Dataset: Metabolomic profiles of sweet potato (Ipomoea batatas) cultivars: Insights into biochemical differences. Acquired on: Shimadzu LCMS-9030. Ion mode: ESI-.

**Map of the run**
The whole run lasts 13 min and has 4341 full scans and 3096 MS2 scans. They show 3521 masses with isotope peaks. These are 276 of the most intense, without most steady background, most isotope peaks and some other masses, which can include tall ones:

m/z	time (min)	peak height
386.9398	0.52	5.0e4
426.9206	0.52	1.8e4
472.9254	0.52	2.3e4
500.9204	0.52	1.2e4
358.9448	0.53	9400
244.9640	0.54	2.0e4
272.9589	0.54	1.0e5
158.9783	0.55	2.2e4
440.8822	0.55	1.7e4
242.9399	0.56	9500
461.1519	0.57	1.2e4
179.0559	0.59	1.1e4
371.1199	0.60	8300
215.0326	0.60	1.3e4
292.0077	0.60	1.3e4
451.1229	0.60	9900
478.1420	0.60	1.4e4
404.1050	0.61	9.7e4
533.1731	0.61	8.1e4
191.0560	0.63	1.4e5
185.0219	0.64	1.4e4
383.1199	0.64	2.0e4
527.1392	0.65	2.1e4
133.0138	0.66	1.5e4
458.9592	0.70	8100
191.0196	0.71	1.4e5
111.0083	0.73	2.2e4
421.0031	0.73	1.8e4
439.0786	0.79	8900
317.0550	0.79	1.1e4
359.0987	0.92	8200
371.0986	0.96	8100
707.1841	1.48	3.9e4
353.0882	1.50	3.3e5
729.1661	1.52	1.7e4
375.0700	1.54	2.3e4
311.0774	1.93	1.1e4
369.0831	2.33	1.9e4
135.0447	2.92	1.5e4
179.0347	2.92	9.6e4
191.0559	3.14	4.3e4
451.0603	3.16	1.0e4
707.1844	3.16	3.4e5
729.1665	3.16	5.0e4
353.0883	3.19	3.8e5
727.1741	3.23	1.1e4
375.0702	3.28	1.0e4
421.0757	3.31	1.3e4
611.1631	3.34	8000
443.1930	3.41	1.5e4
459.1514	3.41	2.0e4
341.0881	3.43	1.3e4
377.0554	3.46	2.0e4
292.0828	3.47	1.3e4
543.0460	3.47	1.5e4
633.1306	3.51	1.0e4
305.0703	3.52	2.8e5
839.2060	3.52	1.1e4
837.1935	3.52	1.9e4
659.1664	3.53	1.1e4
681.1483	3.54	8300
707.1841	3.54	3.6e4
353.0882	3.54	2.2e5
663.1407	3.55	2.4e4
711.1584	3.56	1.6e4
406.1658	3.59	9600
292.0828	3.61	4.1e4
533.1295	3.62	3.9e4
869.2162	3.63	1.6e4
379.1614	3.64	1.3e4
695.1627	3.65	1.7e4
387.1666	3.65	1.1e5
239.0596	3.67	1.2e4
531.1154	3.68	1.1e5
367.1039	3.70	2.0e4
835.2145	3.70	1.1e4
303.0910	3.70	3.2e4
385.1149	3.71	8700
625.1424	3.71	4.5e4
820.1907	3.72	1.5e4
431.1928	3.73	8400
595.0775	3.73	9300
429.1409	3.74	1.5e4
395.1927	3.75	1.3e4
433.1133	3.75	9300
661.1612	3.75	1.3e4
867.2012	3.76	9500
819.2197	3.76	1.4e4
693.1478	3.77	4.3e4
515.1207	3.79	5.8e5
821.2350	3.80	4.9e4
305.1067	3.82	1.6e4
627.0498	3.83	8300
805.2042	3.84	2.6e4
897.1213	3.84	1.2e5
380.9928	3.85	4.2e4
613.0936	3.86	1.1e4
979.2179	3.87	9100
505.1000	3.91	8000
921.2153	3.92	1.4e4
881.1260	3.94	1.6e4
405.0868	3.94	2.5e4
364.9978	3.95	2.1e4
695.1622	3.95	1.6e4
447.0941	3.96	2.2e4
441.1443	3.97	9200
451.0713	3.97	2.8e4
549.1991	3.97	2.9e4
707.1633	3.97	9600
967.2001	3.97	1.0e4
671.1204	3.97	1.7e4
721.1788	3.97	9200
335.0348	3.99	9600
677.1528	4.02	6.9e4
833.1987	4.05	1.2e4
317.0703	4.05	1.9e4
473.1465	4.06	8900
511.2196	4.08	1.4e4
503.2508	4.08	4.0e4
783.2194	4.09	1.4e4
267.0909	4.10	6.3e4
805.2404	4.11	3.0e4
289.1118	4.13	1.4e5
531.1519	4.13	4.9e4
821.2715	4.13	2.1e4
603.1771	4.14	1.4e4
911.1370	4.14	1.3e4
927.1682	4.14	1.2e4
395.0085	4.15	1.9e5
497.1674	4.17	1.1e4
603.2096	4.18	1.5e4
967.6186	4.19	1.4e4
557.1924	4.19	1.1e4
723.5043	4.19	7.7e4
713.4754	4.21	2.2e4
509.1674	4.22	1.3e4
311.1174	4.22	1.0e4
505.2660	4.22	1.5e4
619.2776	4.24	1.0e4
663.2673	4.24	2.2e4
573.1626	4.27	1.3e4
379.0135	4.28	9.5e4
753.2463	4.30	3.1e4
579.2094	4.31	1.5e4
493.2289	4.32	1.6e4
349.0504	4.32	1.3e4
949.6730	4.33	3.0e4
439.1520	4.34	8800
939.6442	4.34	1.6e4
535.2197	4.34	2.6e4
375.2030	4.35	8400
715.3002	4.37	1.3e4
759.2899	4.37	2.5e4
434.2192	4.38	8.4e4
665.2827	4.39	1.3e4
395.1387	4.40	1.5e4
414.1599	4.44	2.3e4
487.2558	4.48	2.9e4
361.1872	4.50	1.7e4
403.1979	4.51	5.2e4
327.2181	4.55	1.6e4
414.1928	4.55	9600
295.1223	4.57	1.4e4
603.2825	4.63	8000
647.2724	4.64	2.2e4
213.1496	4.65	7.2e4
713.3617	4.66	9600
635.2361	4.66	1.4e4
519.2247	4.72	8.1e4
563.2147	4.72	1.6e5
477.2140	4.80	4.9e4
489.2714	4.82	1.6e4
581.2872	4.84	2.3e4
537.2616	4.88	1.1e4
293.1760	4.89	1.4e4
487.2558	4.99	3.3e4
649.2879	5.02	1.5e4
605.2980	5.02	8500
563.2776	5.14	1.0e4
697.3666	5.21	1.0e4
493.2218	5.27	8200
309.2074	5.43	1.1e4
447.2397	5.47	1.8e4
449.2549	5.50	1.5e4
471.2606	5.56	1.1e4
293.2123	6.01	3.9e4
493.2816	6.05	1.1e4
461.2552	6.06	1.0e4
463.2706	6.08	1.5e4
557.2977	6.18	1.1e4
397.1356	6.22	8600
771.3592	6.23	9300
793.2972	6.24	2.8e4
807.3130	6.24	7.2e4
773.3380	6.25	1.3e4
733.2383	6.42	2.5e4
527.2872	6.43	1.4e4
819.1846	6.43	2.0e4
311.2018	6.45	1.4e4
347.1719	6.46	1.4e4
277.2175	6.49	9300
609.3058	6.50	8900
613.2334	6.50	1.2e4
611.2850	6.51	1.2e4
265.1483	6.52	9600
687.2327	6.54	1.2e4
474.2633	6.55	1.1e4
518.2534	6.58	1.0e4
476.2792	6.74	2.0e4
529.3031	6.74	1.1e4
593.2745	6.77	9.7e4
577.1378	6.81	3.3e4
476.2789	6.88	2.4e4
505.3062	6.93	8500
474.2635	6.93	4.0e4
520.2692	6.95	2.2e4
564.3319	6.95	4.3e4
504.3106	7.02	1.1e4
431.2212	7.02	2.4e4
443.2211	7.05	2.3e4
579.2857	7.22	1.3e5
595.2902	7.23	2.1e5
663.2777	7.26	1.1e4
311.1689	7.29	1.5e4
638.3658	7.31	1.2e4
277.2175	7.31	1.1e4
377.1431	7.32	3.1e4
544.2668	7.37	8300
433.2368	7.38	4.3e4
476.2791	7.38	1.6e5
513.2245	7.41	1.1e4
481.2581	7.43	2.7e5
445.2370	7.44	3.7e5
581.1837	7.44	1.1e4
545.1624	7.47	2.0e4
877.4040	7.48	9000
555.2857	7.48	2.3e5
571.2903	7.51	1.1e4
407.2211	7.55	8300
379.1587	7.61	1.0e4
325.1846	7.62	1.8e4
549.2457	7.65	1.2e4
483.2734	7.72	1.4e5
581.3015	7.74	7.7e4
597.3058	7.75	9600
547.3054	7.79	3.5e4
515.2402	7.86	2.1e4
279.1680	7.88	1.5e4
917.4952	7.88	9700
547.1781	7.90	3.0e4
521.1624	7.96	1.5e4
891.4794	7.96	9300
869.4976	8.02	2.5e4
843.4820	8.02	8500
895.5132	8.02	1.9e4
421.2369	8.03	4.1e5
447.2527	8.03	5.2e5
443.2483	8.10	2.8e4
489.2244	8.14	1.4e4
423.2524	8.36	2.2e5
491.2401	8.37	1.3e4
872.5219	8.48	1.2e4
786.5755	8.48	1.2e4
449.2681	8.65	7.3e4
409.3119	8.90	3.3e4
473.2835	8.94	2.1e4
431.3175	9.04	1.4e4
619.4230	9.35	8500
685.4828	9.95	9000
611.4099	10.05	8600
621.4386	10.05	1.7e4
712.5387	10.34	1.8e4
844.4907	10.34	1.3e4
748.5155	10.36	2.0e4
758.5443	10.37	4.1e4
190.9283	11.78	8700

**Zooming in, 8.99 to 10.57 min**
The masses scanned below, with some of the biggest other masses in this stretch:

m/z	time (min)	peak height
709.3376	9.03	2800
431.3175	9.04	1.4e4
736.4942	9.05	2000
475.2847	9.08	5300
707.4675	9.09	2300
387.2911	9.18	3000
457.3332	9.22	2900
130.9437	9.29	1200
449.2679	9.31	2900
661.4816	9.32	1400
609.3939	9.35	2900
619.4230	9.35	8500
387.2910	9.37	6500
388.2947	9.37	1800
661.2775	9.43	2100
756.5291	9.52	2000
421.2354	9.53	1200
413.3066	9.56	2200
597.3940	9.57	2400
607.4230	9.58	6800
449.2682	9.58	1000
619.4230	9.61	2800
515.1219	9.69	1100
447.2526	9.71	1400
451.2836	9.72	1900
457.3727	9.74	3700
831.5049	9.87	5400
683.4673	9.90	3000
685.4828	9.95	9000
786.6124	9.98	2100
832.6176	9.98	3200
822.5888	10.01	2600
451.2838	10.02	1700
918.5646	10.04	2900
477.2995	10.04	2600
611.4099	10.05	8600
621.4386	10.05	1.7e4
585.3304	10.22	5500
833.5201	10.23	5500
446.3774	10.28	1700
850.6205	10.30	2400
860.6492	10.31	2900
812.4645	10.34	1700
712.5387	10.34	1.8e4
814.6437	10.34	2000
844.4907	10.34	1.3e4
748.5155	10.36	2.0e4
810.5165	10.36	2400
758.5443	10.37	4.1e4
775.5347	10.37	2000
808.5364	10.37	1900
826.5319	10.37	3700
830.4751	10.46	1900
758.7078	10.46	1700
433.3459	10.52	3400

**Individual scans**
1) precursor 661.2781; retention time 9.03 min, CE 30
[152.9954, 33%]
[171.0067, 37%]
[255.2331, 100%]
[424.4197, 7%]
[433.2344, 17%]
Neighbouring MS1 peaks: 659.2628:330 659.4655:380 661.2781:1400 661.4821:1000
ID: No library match. Tentative formulas, best first: C34H46O11P-, score 0.25.

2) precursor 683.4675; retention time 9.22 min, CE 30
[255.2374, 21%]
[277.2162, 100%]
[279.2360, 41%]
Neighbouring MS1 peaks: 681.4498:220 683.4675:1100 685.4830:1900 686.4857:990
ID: Ion C38H68O8P-, likely [M-H]- of C38H69O8P; structure open. (p = 0.75). Likely class: Glycerophospholipids. This scan alone may not settle the call.
Annotated peaks: 277.2162 C18H29O2-

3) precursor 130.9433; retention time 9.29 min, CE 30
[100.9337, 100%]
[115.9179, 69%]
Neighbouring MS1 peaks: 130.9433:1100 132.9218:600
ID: Likely inorganic or metal-containing ion. (p = 0.80)

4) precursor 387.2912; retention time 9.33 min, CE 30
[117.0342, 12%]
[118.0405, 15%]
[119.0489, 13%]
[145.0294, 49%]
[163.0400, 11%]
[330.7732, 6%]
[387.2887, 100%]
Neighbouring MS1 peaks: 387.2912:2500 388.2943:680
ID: [M-H]- of C25H40O3; probably Hexadecyl 3-(4-hydroxyphenyl)prop-2-enoate, CCCCCCCCCCCCCCCCOC(=O)C=Cc1ccc(O)cc1 or a near isomer. (p = 0.73). Likely class: Cinnamic acids and derivatives.
Annotated peaks: 117.0342 C8H5O-; 145.0294 C9H5O2-; 163.0400 C9H7O3-; 387.2887 C25H39O3- precursor

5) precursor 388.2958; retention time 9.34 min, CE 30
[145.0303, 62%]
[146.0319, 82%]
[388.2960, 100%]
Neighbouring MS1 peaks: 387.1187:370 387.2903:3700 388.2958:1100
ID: Tentative composition C25H39O3-. What was isolated is the M+1 isotope of that ion.

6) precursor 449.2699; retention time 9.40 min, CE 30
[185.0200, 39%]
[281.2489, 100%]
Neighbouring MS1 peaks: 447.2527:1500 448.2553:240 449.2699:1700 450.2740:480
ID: Ion C22H42O7P-, likely [M-H]- of C22H43O7P; structure open. (p = 0.98).
Possible structures for C22H43O7P [M-H]- (probability): CCCCCCCCC=CCCCCCCCC(=O)OCC(O)COP(=O)(O)OC: 0.47; CCCCCCCCC=CCCCCCCCC(=O)OC(CO)COP(=O)(O)OC: 0.17; (2-methoxy-3-phosphonooxypropyl) (Z)-octadec-9-enoate, CCCCCCCCC=CCCCCCCCC(=O)OCC(COP(=O)(O)O)OC: 0.04; none of these: 0.32
Annotated peaks: 281.2489 C18H33O2-

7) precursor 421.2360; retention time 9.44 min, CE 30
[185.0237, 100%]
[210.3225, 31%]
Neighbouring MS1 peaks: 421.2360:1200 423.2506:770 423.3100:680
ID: Tentative composition C20H38O7P-. This scan alone may not settle the call.

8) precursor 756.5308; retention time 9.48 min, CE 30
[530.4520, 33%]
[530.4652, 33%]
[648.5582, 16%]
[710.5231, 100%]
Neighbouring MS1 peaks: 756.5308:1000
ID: Tentative composition C41H74NO11-. This scan alone may not settle the call. (p = 0.75).
Annotated peaks: 710.5231 C40H72NO9- loss of CH2O2

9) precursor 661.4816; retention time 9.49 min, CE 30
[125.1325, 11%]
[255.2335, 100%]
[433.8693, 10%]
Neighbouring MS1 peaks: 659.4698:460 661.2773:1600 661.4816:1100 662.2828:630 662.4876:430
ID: [M-H]- of C36H71O8P; probably CCCCCCCCCCCCCCCC(=O)OCC(COP(=O)(O)OC)OC(=O)CCCCCCCCCCCCCCC or a near isomer. (p = 0.81) Likely class: Glycerophospholipids. The spectrum may be mixed.
Possible structures for C36H71O8P [M-H]- (probability): CCCCCCCCCCCCCCCC(=O)OCC(COP(=O)(O)OC)OC(=O)CCCCCCCCCCCCCCC: 0.37; none of these: 0.63
Annotated peaks: 125.1325 C9H17-; 255.2335 C16H31O2-

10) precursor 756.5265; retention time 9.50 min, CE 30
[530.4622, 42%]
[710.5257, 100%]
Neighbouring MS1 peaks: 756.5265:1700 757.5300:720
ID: Tentative composition C41H74NO11-. This scan alone may not settle the call.

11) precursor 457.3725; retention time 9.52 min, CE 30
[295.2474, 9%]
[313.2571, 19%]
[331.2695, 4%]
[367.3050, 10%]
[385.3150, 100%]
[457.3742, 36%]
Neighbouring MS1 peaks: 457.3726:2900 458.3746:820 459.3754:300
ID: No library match. Tentative formulas, best first: C27H53O3S-, score 0.52. Top candidate: [M-H]- of C27H54O3S. If C27H53O3S-: fragment formulas: 385.3150 C23H45O2S-, 367.3050 C23H43OS-, 313.2571 C19H37OS-, 295.2474 C19H35S-.

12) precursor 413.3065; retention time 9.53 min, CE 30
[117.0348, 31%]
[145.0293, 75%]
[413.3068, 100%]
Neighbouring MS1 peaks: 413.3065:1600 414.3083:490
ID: Ion C27H41O3-, likely [M-H]- of C27H42O3; structure open. (p = 0.87).
Possible structures for C27H42O3 [M-H]- (probability): [(Z)-octadec-9-enyl] (E)-3-(4-hydroxyphenyl)prop-2-enoate, CCCCCCCCC=CCCCCCCCCOC(=O)C=Cc1ccc(O)cc1: 0.13; none of these: 0.87
Annotated peaks: 117.0348 C8H5O-; 145.0293 C9H5O2-; 413.3068 C27H41O3- precursor

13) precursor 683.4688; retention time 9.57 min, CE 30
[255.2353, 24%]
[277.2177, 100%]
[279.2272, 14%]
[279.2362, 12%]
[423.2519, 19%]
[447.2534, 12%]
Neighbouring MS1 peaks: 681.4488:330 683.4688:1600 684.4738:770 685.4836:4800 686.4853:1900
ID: Ion C38H68O8P-, likely [M-H]- of C38H69O8P; structure open. (p = 0.96). Likely class: Glycerophospholipids.
Possible structures for C38H69O8P [M-H]- (probability): CCCCCC=CCC=CCC=CCCCCC(=O)OC(COC(=O)CCCCCCCCCCCCCCC)COP(=O)(O)OC (in silico): 0.10; CCC=CCC=CCC=CCCCCCCCC(=O)OCC(COP(=O)(O)OC)OC(=O)CCCCCCCCCCCCCCC (in silico): 0.07; none of these: 0.83
Annotated peaks: 277.2177 C18H29O2-; 423.2519 C20H40O7P-; 447.2534 C22H40O7P-

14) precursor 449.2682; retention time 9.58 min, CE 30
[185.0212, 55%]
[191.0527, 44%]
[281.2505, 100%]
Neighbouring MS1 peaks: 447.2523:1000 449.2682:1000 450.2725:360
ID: The ion is C22H42O7P-. This scan alone may not settle the call.

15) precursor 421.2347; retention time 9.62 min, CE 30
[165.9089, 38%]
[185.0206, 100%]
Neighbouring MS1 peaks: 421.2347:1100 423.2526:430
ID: Tentative composition C20H38O7P-. This scan alone may not settle the call.

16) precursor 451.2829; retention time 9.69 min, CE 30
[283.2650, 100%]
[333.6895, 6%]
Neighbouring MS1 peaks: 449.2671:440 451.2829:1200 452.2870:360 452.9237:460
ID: Tentatively CCCCCCCCCCCCCCCCCC(=O)OCC(O)COP(=O)(O)OC or a related isomer (C22H45O7P, [M-H]-). This scan alone may not settle the call. (p = 0.64).
Annotated peaks: 283.2650 C18H35O2-

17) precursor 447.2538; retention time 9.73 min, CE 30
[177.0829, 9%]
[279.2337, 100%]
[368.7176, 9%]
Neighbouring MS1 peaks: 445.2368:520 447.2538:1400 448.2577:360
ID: Tentatively CCCCCC=CCC=CCCCCCCCC(=O)OCC(O)COP(=O)(O)OC or a related isomer (C22H41O7P, [M-H]-). (p = 0.51). Likely class: Glycerophospholipids. This scan alone may not settle the call.
Annotated peaks: 279.2337 C18H31O2-

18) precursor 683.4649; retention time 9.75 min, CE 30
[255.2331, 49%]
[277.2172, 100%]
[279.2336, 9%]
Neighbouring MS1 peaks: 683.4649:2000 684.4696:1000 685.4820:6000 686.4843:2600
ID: Ion C38H68O8P-, likely [M-H]- of C38H69O8P; structure open. (p = 0.98). Likely class: Glycerophospholipids.
Possible structures for C38H69O8P [M-H]- (probability): CCC=CCC=CCC=CCCCCCCCC(=O)OC(COC(=O)CCCCCCCCCCCCCCC)COP(=O)(O)OC: 0.28; CCC=CCC=CCC=CCCCCCCCC(=O)OCC(COP(=O)(O)OC)OC(=O)CCCCCCCCCCCCCCC (in silico): 0.04; none of these: 0.68
Annotated peaks: 255.2331 C16H31O2-; 277.2172 C18H29O2-; 279.2336 C18H31O2-

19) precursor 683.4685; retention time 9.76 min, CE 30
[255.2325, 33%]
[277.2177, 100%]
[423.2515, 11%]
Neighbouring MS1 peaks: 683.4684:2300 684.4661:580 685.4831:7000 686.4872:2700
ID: Ion C38H68O8P-, likely [M-H]- of C38H69O8P; structure open. (p = 0.98). Likely class: Glycerophospholipids.
Possible structures for C38H69O8P [M-H]- (probability): CCCCCC=CCC=CCC=CCCCCC(=O)OC(COC(=O)CCCCCCCCCCCCCCC)COP(=O)(O)OC (in silico): 0.10; CCC=CCC=CCC=CCCCCCCCC(=O)OCC(COP(=O)(O)OC)OC(=O)CCCCCCCCCCCCCCC (in silico): 0.07; none of these: 0.83
Annotated peaks: 255.2325 C16H31O2-; 277.2177 C18H29O2-; 423.2515 C20H40O7P-

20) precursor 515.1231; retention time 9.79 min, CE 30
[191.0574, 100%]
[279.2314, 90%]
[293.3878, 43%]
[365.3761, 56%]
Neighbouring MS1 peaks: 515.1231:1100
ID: The ion is C25H23O12-. This scan alone may not settle the call. Some main peaks are unassigned, so the spectrum may be mixed.

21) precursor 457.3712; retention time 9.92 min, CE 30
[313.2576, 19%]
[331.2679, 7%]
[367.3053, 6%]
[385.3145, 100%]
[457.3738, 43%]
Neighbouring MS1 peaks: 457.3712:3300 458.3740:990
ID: Tentative composition C30H49O3-. This scan alone may not settle the call.

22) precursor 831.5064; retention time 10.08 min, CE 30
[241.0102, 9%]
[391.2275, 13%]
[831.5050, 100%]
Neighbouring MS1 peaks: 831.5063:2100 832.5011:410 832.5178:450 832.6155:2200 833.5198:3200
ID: Ion C43H76O13P-, likely [M-H]- of C43H77O13P; structure open. (p = 1.00). Likely class: Glycerophospholipids.
Annotated peaks: 391.2275 C26H31O3-; 831.5050 C43H76O13P- precursor

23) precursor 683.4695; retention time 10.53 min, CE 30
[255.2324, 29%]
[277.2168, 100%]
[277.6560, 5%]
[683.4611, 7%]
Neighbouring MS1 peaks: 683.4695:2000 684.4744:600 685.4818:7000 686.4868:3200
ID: Ion C38H68O8P-, likely [M-H]- of C38H69O8P; structure open. (p = 0.98). Likely class: Glycerophospholipids.
Possible structures for C38H69O8P [M-H]- (probability): CCC=CCC=CCC=CCCCCCCCC(=O)OC(COC(=O)CCCCCCCCCCCCCCC)COP(=O)(O)OC: 0.28; CCC=CCC=CCC=CCCCCCCCC(=O)OCC(COP(=O)(O)OC)OC(=O)CCCCCCCCCCCCCCC (in silico): 0.04; none of these: 0.68
Annotated peaks: 255.2324 C16H31O2-; 277.2168 C18H29O2-; 683.4611 C38H68O8P- precursor

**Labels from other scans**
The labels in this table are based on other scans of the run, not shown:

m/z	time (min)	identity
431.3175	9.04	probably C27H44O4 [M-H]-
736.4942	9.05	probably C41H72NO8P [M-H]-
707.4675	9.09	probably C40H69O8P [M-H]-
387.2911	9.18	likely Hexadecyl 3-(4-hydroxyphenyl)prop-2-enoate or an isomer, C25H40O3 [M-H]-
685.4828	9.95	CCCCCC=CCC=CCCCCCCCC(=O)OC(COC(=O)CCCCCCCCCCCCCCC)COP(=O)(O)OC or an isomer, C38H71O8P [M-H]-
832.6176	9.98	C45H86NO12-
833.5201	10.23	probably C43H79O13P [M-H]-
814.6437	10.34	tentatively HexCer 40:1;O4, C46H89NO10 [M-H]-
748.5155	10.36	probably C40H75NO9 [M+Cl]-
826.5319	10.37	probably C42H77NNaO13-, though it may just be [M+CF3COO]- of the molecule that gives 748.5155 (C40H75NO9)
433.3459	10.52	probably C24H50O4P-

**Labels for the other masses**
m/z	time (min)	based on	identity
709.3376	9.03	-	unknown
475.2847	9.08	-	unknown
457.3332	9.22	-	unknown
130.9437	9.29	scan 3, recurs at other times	probably an inorganic or metal-containing ion (perhaps background, or a peak's tail)
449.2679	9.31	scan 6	probably C22H43O7P [M-H]-
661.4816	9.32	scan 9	likely CCCCCCCCCCCCCCCC(=O)OCC(COP(=O)(O)OC)OC(=O)CCCCCCCCCCCCCCC or an isomer, C36H71O8P [M-H]- (the spectrum may be mixed)
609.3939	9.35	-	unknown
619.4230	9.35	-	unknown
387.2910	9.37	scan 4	likely Hexadecyl 3-(4-hydroxyphenyl)prop-2-enoate or an isomer, C25H40O3 [M-H]-
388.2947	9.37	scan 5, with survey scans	probably an isotope peak of 387.2910
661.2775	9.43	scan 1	unknown
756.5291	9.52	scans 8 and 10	tentatively C41H74NO11-
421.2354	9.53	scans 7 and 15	tentatively C20H38O7P-
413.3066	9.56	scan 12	probably C27H42O3 [M-H]-
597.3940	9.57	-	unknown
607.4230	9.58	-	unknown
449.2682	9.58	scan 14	probably C22H42O7P-
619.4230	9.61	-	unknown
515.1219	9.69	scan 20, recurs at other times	probably C25H23O12- (the spectrum may be mixed) (perhaps background, or a peak's tail)
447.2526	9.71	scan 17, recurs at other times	tentatively CCCCCC=CCC=CCCCCCCCC(=O)OCC(O)COP(=O)(O)OC or an isomer, C22H41O7P [M-H]- (perhaps background, or a peak's tail)
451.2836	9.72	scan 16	tentatively CCCCCCCCCCCCCCCCCC(=O)OCC(O)COP(=O)(O)OC or an isomer, C22H45O7P [M-H]-
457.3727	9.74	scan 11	unknown
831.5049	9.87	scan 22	probably C43H77O13P [M-H]-
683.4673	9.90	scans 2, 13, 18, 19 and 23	probably C38H69O8P [M-H]-
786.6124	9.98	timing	probably [M-H]- of the molecule that gives 832.6176 (C44H85NO10)
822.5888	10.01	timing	probably [M+Cl]- of the molecule that gives 832.6176 (C44H85NO10)
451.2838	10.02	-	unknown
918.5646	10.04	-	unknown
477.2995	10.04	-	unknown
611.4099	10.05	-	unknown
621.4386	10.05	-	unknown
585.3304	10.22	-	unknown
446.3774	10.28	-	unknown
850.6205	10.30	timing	probably [M+Cl]- of the molecule that gives 814.6437 (tentatively HexCer 40:1;O4)
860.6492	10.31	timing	probably [M+HCOO]- of the molecule that gives 814.6437 (tentatively HexCer 40:1;O4)
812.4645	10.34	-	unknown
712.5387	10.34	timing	probably [M-H]- of the molecule that gives 748.5155 (C40H75NO9)
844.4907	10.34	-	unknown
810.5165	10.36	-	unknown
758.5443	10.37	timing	probably [M+HCOO]- of the molecule that gives 748.5155 (C40H75NO9)
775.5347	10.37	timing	probably [M+NO3]- of the molecule that gives 748.5155 (C40H75NO9)
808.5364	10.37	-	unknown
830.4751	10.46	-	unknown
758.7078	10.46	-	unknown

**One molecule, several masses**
- At 9.98 min, 3 masses probably come from one molecule, C44H85NO10: 832.6176 [M+HCOO]-, 786.6124 [M-H]- and 822.5888 [M+Cl]-.
- At 10.34 min, 3 masses probably come from one molecule, tentatively HexCer 40:1;O4 (C46H89NO10): 814.6437 [M-H]-, 860.6492 [M+HCOO]- and 850.6205 [M+Cl]-.
- At 10.36 min, 4 masses probably come from one molecule, C40H75NO9: 748.5155 [M+Cl]-, 712.5387 [M-H]-, 758.5443 [M+HCOO]- and 775.5347 [M+NO3]-.